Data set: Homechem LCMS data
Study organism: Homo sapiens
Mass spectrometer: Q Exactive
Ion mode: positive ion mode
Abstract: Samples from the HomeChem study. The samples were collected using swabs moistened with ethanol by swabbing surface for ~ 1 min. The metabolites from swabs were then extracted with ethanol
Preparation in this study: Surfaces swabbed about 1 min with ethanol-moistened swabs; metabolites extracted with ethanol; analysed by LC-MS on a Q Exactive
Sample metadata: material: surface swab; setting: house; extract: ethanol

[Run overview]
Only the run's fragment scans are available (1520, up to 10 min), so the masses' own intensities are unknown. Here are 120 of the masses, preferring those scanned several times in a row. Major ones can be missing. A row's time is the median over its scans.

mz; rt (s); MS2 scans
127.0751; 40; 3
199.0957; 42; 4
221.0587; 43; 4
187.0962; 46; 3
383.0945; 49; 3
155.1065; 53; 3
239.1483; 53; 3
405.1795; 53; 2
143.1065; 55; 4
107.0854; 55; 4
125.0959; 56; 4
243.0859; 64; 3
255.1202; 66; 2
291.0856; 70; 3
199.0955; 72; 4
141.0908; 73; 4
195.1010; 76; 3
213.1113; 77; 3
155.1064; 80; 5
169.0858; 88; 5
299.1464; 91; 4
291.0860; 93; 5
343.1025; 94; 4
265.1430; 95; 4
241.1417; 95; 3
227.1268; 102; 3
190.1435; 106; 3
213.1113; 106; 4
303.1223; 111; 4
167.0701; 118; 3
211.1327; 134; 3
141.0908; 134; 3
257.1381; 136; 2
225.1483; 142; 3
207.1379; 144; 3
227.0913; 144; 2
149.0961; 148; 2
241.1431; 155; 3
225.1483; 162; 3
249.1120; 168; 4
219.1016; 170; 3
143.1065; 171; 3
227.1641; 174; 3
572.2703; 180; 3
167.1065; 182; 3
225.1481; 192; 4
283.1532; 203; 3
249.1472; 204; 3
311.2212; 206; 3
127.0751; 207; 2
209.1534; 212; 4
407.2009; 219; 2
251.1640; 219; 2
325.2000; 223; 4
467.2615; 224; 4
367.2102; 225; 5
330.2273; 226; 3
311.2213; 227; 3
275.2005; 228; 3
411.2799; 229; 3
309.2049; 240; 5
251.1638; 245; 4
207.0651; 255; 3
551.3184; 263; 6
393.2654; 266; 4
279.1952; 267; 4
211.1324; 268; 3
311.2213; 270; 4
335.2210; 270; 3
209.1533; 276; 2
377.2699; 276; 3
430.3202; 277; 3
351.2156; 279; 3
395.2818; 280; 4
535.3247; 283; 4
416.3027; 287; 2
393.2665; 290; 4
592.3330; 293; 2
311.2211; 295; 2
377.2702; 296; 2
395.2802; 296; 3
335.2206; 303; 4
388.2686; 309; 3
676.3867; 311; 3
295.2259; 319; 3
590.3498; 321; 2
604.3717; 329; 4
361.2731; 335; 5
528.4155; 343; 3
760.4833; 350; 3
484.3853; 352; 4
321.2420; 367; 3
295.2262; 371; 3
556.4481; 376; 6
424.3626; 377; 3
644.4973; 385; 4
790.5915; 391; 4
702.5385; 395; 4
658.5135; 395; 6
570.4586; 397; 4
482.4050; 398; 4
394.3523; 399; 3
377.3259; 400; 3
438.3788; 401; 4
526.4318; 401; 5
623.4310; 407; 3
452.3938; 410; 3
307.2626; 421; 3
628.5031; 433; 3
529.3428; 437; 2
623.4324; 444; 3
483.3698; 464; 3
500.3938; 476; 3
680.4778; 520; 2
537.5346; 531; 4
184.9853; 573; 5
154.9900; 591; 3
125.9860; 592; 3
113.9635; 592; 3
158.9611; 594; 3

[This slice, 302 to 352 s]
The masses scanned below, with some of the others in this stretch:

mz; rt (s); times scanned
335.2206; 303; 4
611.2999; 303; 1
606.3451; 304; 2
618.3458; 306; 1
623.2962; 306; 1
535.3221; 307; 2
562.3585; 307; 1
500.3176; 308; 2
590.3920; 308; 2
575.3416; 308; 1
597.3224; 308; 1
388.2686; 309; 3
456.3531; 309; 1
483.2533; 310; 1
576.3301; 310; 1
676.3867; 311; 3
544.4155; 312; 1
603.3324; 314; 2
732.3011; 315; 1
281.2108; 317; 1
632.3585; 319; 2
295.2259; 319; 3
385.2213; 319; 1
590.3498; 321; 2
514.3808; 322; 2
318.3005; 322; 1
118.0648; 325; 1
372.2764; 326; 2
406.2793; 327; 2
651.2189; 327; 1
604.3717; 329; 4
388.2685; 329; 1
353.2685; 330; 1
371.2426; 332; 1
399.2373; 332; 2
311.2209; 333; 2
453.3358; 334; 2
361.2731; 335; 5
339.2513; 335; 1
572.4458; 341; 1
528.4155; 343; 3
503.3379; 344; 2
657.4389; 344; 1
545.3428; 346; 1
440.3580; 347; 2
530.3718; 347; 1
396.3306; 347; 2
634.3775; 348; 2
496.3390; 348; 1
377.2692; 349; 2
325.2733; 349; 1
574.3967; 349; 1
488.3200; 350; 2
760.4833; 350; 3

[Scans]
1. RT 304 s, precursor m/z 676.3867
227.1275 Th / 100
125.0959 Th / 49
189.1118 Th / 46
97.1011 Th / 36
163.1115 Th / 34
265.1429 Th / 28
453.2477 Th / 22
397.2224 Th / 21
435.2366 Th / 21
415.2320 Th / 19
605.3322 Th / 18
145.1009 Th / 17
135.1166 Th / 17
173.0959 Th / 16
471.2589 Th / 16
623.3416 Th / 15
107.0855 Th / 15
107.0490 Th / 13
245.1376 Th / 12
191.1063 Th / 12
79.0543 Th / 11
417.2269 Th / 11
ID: Low-mass fragments fit 163.1115 C11H15O+, 145.1009 C11H13+, 135.1166 C10H15+, 107.0855 C8H11+, 107.0490 C7H7O+, 97.1011 C7H13+, 79.0543 C6H7+. No confident formula. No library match.

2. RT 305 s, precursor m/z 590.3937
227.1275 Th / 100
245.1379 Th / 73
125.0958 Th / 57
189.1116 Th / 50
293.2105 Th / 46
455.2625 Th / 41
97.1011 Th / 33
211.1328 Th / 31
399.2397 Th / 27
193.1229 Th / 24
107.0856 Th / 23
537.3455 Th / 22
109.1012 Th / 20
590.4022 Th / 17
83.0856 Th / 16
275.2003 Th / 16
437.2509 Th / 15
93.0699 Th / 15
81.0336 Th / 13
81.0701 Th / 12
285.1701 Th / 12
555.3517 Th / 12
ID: Low-mass fragments fit 109.1012 C8H13+, 107.0856 C8H11+, 97.1011 C7H13+, 93.0699 C7H9+, 83.0856 C6H11+, 81.0701 C6H9+, 81.0336 C5H5O+. No confident formula. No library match.

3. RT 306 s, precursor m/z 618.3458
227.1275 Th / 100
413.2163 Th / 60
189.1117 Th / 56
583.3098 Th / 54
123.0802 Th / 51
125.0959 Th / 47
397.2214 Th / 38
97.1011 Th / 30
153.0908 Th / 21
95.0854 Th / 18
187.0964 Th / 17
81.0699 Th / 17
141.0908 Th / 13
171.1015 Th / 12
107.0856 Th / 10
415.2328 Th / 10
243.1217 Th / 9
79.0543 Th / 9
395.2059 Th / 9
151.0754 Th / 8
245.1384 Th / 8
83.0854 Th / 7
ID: Mass differences fit H2O + NH3 to 583.3098. Low-mass fragments fit 171.1015 C9H15O3+, 141.0908 C8H13O2+, 107.0856 C8H11+, 97.1011 C7H13+, 95.0854 C7H11+, 83.0854 C6H11+, 81.0699 C6H9+, 79.0543 C6H7+. Ranked ion formulas (unconfirmed): C30H52NO12+ 0.20. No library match.

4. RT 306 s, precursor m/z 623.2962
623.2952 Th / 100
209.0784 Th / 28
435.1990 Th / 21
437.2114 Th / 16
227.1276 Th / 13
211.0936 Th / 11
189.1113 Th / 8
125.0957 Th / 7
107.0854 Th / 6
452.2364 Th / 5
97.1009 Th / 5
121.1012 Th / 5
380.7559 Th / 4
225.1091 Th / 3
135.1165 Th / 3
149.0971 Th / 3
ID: Low-mass fragments fit 135.1165 C10H15+, 107.0854 C8H11+, 97.1009 C7H13+. No confident formula. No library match.

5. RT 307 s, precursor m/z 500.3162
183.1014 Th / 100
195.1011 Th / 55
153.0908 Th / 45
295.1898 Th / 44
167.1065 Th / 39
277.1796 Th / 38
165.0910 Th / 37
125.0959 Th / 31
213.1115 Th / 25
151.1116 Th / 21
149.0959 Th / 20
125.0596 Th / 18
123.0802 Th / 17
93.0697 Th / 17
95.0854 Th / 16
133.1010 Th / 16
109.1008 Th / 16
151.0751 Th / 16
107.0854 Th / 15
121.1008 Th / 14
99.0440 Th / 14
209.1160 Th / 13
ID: Low-mass fragments fit 151.1116 C10H15O+, 149.0959 C10H13O+, 133.1010 C10H13+, 125.0596 C7H9O2+, 109.1008 C8H13+, 107.0854 C8H11+, 99.0440 C5H7O2+, 95.0854 C7H11+, 93.0697 C7H9+. No confident formula. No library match.

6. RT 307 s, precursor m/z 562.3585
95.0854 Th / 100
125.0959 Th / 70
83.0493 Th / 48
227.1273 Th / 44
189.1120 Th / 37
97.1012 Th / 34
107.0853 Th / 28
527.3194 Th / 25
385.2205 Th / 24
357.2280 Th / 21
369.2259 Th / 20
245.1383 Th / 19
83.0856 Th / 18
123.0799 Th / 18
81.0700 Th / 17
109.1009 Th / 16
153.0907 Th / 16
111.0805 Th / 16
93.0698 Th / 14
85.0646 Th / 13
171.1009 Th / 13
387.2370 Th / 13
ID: Tentative composition C28H52NO10+. This ion alone may not settle the call. (p = 0.59).
Peaks: 81.0700 C6H9+ | 83.0493 C5H7O+ | 83.0856 C6H11+ | 85.0646 C5H9O+ | 93.0698 C7H9+ | 95.0854 C7H11+ | 97.1012 C7H13+ | 107.0853 C8H11+ | 109.1009 C8H13+ | 111.0805 C7H11O+ | 153.0907 C9H13O2+ | 171.1009 C9H15O3+ | 189.1120 C9H17O4+ | 227.1273 C12H19O4+ | 245.1383 C12H21O5+ | 357.2280 C19H33O6+ | 369.2259 C20H33O6+ | 385.2205 C20H33O7+ | 387.2370 C20H35O7+ | 527.3194 C28H47O9+

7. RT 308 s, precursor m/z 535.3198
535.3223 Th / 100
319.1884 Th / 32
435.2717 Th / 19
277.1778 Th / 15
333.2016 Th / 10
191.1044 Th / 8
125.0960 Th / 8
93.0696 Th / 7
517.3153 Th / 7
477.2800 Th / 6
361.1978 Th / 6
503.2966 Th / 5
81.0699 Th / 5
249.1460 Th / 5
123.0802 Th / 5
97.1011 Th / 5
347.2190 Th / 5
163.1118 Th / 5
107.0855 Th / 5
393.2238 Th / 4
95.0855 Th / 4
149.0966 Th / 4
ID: Low-mass fragments fit 163.1118 C11H15O+, 149.0966 C10H13O+, 107.0855 C8H11+, 97.1011 C7H13+, 95.0855 C7H11+, 93.0696 C7H9+, 81.0699 C6H9+. No confident formula. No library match.

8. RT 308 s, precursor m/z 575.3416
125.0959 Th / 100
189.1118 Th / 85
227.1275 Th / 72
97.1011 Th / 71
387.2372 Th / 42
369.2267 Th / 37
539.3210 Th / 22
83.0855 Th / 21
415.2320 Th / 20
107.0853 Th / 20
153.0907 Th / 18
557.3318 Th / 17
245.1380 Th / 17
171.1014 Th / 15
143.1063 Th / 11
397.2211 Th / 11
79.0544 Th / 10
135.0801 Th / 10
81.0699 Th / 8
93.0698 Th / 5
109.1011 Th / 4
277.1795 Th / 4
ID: Tentative composition C29H51O11+.
Peaks: 79.0544 C6H7+ | 81.0699 C6H9+ | 83.0855 C6H11+ | 93.0698 C7H9+ | 97.1011 C7H13+ | 107.0853 C8H11+ | 143.1063 C8H15O2+ | 153.0907 C9H13O2+ | 171.1014 C9H15O3+ | 189.1118 C9H17O4+ | 227.1275 C12H19O4+ | 245.1380 C12H21O5+ | 369.2267 C20H33O6+ | 387.2372 C20H35O7+ | 397.2211 C21H33O7+ | 415.2320 C21H35O8+ | 539.3210 C29H47O9+ | 557.3318 C29H49O10+

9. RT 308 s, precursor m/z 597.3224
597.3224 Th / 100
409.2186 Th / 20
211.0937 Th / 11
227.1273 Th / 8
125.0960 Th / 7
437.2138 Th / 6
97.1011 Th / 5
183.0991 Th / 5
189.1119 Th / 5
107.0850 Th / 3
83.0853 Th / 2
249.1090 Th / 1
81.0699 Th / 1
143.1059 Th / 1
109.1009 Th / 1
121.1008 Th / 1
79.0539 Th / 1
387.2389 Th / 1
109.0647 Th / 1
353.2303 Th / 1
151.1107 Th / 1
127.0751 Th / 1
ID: Tentative composition C29H50NaO11+.
Peaks: 79.0539 C6H7+ | 81.0699 C6H9+ | 83.0853 C6H11+ | 97.1011 C7H13+ | 107.0850 C8H11+ | 109.0647 C7H9O+ | 109.1009 C8H13+ | 143.1059 C8H15O2+ | 183.0991 C8H16NaO3+ | 189.1119 C9H17O4+ | 211.0937 C9H16NaO4+ | 227.1273 C12H19O4+ | 249.1090 C12H18NaO4+ | 387.2389 C20H35O7+ | 409.2186 C20H34NaO7+ | 437.2138 C21H34NaO8+ | 597.3224 precursor

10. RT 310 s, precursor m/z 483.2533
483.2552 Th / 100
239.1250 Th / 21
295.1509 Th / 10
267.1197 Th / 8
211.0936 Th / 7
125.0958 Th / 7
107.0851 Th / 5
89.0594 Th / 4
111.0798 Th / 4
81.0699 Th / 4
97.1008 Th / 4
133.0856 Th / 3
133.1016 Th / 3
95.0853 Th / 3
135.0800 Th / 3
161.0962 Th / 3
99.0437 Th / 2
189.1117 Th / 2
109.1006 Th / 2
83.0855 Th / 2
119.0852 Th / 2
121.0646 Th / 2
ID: Ion C23H40NaO9+, likely [M+Na]+ of C23H40O9; structure open. This scan alone may not settle the call. (p = 0.80).
Peaks: 81.0699 C6H9+ | 83.0855 C6H11+ | 89.0594 C4H9O2+ | 95.0853 C7H11+ | 97.1008 C7H13+ | 99.0437 C5H7O2+ | 107.0851 C8H11+ | 109.1006 C8H13+ | 111.0798 C7H11O+ | 119.0852 C9H11+ | 121.0646 C8H9O+ | 133.0856 C6H13O3+ | 133.1016 C10H13+ | 161.0962 C11H13O+ | 189.1117 C9H17O4+ | 211.0936 C9H16NaO4+ | 239.1250 C11H20NaO4+ | 267.1197 C12H20NaO5+ | 295.1509 C14H24NaO5+ | 483.2552 precursor

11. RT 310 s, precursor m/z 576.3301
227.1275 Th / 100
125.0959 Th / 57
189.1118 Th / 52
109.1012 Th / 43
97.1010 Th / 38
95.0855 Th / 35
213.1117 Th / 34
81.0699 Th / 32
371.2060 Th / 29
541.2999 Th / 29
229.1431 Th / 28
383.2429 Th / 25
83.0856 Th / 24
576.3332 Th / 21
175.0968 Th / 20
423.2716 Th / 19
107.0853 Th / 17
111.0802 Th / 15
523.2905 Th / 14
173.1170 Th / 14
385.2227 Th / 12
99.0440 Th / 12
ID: Ranked ion formulas (unconfirmed): C28H51NO9P+ 0.57. Top candidate: [M+H]+ of C28H50NO9P. Under C28H51NO9P+: peaks explained: 423.2716 C24H39O6+, 383.2429 C21H35O6+, 229.1431 C12H21O4+, 227.1275 C12H19O4+, 213.1117 C11H17O4+, 189.1118 C9H17O4+, 175.0968 C8H15O4+, 173.1170 C9H17O3+, 111.0802 C7H11O+, 109.1012 C8H13+, 107.0853 C8H11+, 99.0440 C5H7O2+, 97.1010 C7H13+, 95.0855 C7H11+, 83.0856 C6H11+, 81.0699 C6H9+. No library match.

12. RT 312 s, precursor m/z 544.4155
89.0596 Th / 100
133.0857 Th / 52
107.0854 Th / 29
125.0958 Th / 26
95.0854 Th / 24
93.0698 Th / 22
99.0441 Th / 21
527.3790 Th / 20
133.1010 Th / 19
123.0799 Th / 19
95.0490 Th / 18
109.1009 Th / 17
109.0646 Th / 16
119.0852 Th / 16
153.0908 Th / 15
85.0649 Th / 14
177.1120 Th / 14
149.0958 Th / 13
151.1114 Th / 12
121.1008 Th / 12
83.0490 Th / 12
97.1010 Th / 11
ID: Low-mass fragments fit 133.1010 C10H13+, 133.0857 C6H13O3+, 119.0852 C9H11+, 109.1009 C8H13+, 109.0646 C7H9O+, 107.0854 C8H11+, 99.0441 C5H7O2+, 97.1010 C7H13+, 95.0854 C7H11+, 95.0490 C6H7O+, 93.0698 C7H9+, 89.0596 C4H9O2+, 85.0649 C5H9O+, 83.0490 C5H7O+. Possible markers: 133.0857 (polyethylene glycol unit), 89.0596 (polyethylene glycol unit). No confident formula. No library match.

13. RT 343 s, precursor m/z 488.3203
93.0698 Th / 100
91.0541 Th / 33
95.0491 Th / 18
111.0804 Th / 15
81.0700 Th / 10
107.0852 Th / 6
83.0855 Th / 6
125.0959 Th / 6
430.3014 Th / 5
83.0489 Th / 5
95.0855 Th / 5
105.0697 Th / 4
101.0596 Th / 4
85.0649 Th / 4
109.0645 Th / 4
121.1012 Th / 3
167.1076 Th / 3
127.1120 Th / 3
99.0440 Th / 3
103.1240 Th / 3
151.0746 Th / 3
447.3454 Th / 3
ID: Ranked ion formulas (unconfirmed): C25H46NO8+ 0.66. Under C25H46NO8+: peaks explained: 111.0804 C7H11O+, 107.0852 C8H11+, 105.0697 C8H9+, 101.0596 C5H9O2+, 95.0855 C7H11+, 95.0491 C6H7O+, 93.0698 C7H9+, 91.0541 C7H7+, 85.0649 C5H9O+, 83.0855 C6H11+, 83.0489 C5H7O+, 81.0700 C6H9+. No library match.

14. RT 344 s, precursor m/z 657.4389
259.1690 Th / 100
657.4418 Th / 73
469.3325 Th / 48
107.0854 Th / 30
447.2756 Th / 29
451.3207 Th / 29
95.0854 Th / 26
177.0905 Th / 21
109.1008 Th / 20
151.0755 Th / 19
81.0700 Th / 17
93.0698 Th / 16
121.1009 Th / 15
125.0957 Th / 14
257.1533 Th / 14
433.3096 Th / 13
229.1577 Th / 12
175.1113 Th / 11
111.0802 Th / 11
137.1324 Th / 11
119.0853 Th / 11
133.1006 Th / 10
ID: Low-mass fragments fit 137.1324 C10H17+, 133.1006 C10H13+, 119.0853 C9H11+, 109.1008 C8H13+, 107.0854 C8H11+, 95.0854 C7H11+, 93.0698 C7H9+, 81.0700 C6H9+. Ranked ion formulas (unconfirmed): C38H62N2O5P+ 0.23. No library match.

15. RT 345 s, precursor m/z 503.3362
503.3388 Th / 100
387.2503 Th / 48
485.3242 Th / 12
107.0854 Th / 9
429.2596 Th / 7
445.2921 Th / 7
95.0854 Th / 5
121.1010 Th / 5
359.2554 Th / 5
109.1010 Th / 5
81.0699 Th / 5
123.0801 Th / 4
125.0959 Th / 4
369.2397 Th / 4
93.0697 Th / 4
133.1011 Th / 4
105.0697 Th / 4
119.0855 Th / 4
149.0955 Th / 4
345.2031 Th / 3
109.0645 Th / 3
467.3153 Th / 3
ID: The ion is C30H47O6+. This scan alone may not settle the call.

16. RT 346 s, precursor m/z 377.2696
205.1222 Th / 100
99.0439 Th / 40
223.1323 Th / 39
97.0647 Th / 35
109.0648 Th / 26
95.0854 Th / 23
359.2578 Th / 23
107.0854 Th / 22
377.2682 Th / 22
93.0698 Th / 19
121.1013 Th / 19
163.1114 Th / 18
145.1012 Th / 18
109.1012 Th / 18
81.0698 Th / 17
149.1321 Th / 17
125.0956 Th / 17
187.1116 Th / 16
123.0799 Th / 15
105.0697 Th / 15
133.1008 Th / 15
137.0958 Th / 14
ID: Tentative composition C23H37O4+. This scan alone may not settle the call. (p = 0.53).
Peaks: 81.0698 C6H9+ | 93.0698 C7H9+ | 95.0854 C7H11+ | 97.0647 C6H9O+ | 99.0439 C5H7O2+ | 105.0697 C8H9+ | 107.0854 C8H11+ | 109.0648 C7H9O+ | 109.1012 C8H13+ | 133.1008 C10H13+ | 137.0958 C9H13O+ | 145.1012 C11H13+ | 149.1321 C11H17+ | 163.1114 C11H15O+ | 187.1116 C13H15O+ | 205.1222 C13H17O2+ | 223.1323 C13H19O3+ | 359.2578 C23H35O3+ | 377.2682 precursor

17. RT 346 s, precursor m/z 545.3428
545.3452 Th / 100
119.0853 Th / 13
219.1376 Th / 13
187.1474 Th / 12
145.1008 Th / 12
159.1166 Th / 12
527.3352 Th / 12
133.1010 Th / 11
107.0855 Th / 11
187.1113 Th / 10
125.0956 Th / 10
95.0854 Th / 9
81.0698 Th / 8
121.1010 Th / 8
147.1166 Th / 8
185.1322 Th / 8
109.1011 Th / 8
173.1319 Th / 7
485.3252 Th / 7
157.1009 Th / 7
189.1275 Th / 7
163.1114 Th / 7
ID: Ion C30H50NaO7+, likely [M+Na]+ of C30H50O7; structure open. (p = 0.79).
Peaks: 81.0698 C6H9+ | 95.0854 C7H11+ | 107.0855 C8H11+ | 109.1011 C8H13+ | 119.0853 C9H11+ | 133.1010 C10H13+ | 145.1008 C11H13+ | 147.1166 C11H15+ | 157.1009 C12H13+ | 159.1166 C12H15+ | 163.1114 C11H15O+ | 173.1319 C13H17+ | 185.1322 C14H17+ | 187.1113 C13H15O+ | 187.1474 C14H19+ | 189.1275 C13H17O+ | 219.1376 C14H19O2+ | 527.3352 C30H48NaO6+ | 545.3452 precursor

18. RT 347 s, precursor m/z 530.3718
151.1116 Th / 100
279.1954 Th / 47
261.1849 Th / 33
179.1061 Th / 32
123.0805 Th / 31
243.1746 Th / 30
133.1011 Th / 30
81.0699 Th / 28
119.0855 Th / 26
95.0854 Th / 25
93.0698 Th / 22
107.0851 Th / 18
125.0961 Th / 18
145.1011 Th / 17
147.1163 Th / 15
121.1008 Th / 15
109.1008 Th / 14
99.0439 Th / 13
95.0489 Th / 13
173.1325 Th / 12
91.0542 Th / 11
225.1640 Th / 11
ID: Low-mass fragments fit 173.1325 C13H17+, 151.1116 C10H15O+, 147.1163 C11H15+, 145.1011 C11H13+, 133.1011 C10H13+, 119.0855 C9H11+, 109.1008 C8H13+, 107.0851 C8H11+, 99.0439 C5H7O2+, 95.0854 C7H11+, 93.0698 C7H9+, 91.0542 C7H7+, 81.0699 C6H9+. No confident formula. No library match.

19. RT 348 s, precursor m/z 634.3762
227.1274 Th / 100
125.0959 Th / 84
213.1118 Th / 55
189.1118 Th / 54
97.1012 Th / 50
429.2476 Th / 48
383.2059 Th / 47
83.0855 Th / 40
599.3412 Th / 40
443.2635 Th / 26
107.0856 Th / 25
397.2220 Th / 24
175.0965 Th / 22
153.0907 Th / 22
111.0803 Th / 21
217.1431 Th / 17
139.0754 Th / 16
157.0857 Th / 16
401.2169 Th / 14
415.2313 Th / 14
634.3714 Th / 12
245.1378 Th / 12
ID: Ion C31H56NO12+, likely [M+NH4]+ of C31H52O12; structure open. (p = 0.88).
Peaks: 83.0855 C6H11+ | 97.1012 C7H13+ | 107.0856 C8H11+ | 111.0803 C7H11O+ | 139.0754 C8H11O2+ | 153.0907 C9H13O2+ | 157.0857 C8H13O3+ | 175.0965 C8H15O4+ | 189.1118 C9H17O4+ | 213.1118 C11H17O4+ | 217.1431 C11H21O4+ | 227.1274 C12H19O4+ | 245.1378 C12H21O5+ | 383.2059 C20H31O7+ | 397.2220 C21H33O7+ | 401.2169 C20H33O8+ | 415.2313 C21H35O8+ | 429.2476 C22H37O8+ | 443.2635 C23H39O8+ | 599.3412 C31H51O11+ | 634.3714 precursor

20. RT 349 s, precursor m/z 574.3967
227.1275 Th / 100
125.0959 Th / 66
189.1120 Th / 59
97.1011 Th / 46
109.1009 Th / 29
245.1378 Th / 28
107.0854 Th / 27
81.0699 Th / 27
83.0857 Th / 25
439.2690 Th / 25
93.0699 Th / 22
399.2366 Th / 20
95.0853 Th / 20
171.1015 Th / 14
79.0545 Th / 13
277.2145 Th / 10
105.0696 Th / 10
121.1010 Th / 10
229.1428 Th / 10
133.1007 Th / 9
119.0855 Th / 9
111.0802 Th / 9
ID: Low-mass fragments fit 171.1015 C9H15O3+, 133.1007 C10H13+, 119.0855 C9H11+, 109.1009 C8H13+, 107.0854 C8H11+, 105.0696 C8H9+, 97.1011 C7H13+, 95.0853 C7H11+, 93.0699 C7H9+, 83.0857 C6H11+, 81.0699 C6H9+, 79.0545 C6H7+. Ranked ion formulas (unconfirmed): C30H56NO9+ 0.12. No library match.

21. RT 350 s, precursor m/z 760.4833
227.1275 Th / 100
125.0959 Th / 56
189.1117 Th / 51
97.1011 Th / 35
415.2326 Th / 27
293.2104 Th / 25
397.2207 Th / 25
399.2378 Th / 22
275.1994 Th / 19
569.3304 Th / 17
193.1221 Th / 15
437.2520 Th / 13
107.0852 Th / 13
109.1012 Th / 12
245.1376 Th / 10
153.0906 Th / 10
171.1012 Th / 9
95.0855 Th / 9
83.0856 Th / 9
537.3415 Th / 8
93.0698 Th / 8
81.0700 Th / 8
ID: Ion C39H70NO13+, likely [M+NH4]+ of C39H66O13; structure open. (p = 0.87).
Peaks: 81.0700 C6H9+ | 83.0856 C6H11+ | 93.0698 C7H9+ | 95.0855 C7H11+ | 97.1011 C7H13+ | 107.0852 C8H11+ | 109.1012 C8H13+ | 153.0906 C9H13O2+ | 171.1012 C9H15O3+ | 189.1117 C9H17O4+ | 193.1221 C12H17O2+ | 227.1275 C12H19O4+ | 245.1376 C12H21O5+ | 275.1994 C18H27O2+ | 293.2104 C18H29O3+ | 397.2207 C21H33O7+ | 399.2378 C21H35O7+ | 415.2326 C21H35O8+ | 437.2520 C24H37O7+ | 537.3415 C30H49O8+ | 569.3304 C30H49O10+

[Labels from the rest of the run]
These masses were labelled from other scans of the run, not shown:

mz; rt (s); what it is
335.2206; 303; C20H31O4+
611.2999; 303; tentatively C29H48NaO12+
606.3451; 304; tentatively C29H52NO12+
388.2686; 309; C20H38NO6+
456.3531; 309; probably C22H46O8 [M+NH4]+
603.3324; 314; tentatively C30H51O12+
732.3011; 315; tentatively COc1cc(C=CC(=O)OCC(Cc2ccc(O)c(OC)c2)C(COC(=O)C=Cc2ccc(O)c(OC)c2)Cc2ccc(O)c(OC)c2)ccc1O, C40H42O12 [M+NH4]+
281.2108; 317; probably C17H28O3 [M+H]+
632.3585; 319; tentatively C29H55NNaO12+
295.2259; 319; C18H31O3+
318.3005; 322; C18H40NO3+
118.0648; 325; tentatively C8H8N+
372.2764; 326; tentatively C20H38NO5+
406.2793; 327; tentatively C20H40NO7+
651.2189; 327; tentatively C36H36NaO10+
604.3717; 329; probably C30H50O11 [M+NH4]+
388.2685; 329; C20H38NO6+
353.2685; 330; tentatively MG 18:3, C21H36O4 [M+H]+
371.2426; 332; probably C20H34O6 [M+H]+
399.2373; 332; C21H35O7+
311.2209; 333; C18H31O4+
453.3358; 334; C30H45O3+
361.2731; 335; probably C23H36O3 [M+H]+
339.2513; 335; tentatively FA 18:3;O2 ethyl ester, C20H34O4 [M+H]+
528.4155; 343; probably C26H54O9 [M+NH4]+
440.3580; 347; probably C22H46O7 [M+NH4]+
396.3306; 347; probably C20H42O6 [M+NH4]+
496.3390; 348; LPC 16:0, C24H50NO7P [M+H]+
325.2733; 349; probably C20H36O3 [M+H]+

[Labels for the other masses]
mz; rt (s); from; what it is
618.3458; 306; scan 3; no label
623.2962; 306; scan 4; no label
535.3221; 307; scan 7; no label
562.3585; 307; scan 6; tentatively C28H52NO10+
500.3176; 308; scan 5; no label
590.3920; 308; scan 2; no label
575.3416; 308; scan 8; tentatively C29H51O11+
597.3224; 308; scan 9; tentatively C29H50NaO11+
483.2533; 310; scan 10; probably C23H40O9 [M+Na]+
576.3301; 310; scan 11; no label
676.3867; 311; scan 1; no label
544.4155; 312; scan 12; no label
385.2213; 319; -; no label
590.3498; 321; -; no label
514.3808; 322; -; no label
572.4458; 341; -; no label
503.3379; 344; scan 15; probably C30H47O6+
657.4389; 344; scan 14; no label
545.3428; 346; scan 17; probably C30H50O7 [M+Na]+
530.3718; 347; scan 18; no label
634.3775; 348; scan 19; probably C31H52O12 [M+NH4]+
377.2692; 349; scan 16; tentatively C23H37O4+
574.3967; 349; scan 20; no label
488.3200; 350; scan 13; no label
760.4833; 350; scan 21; probably C39H66O13 [M+NH4]+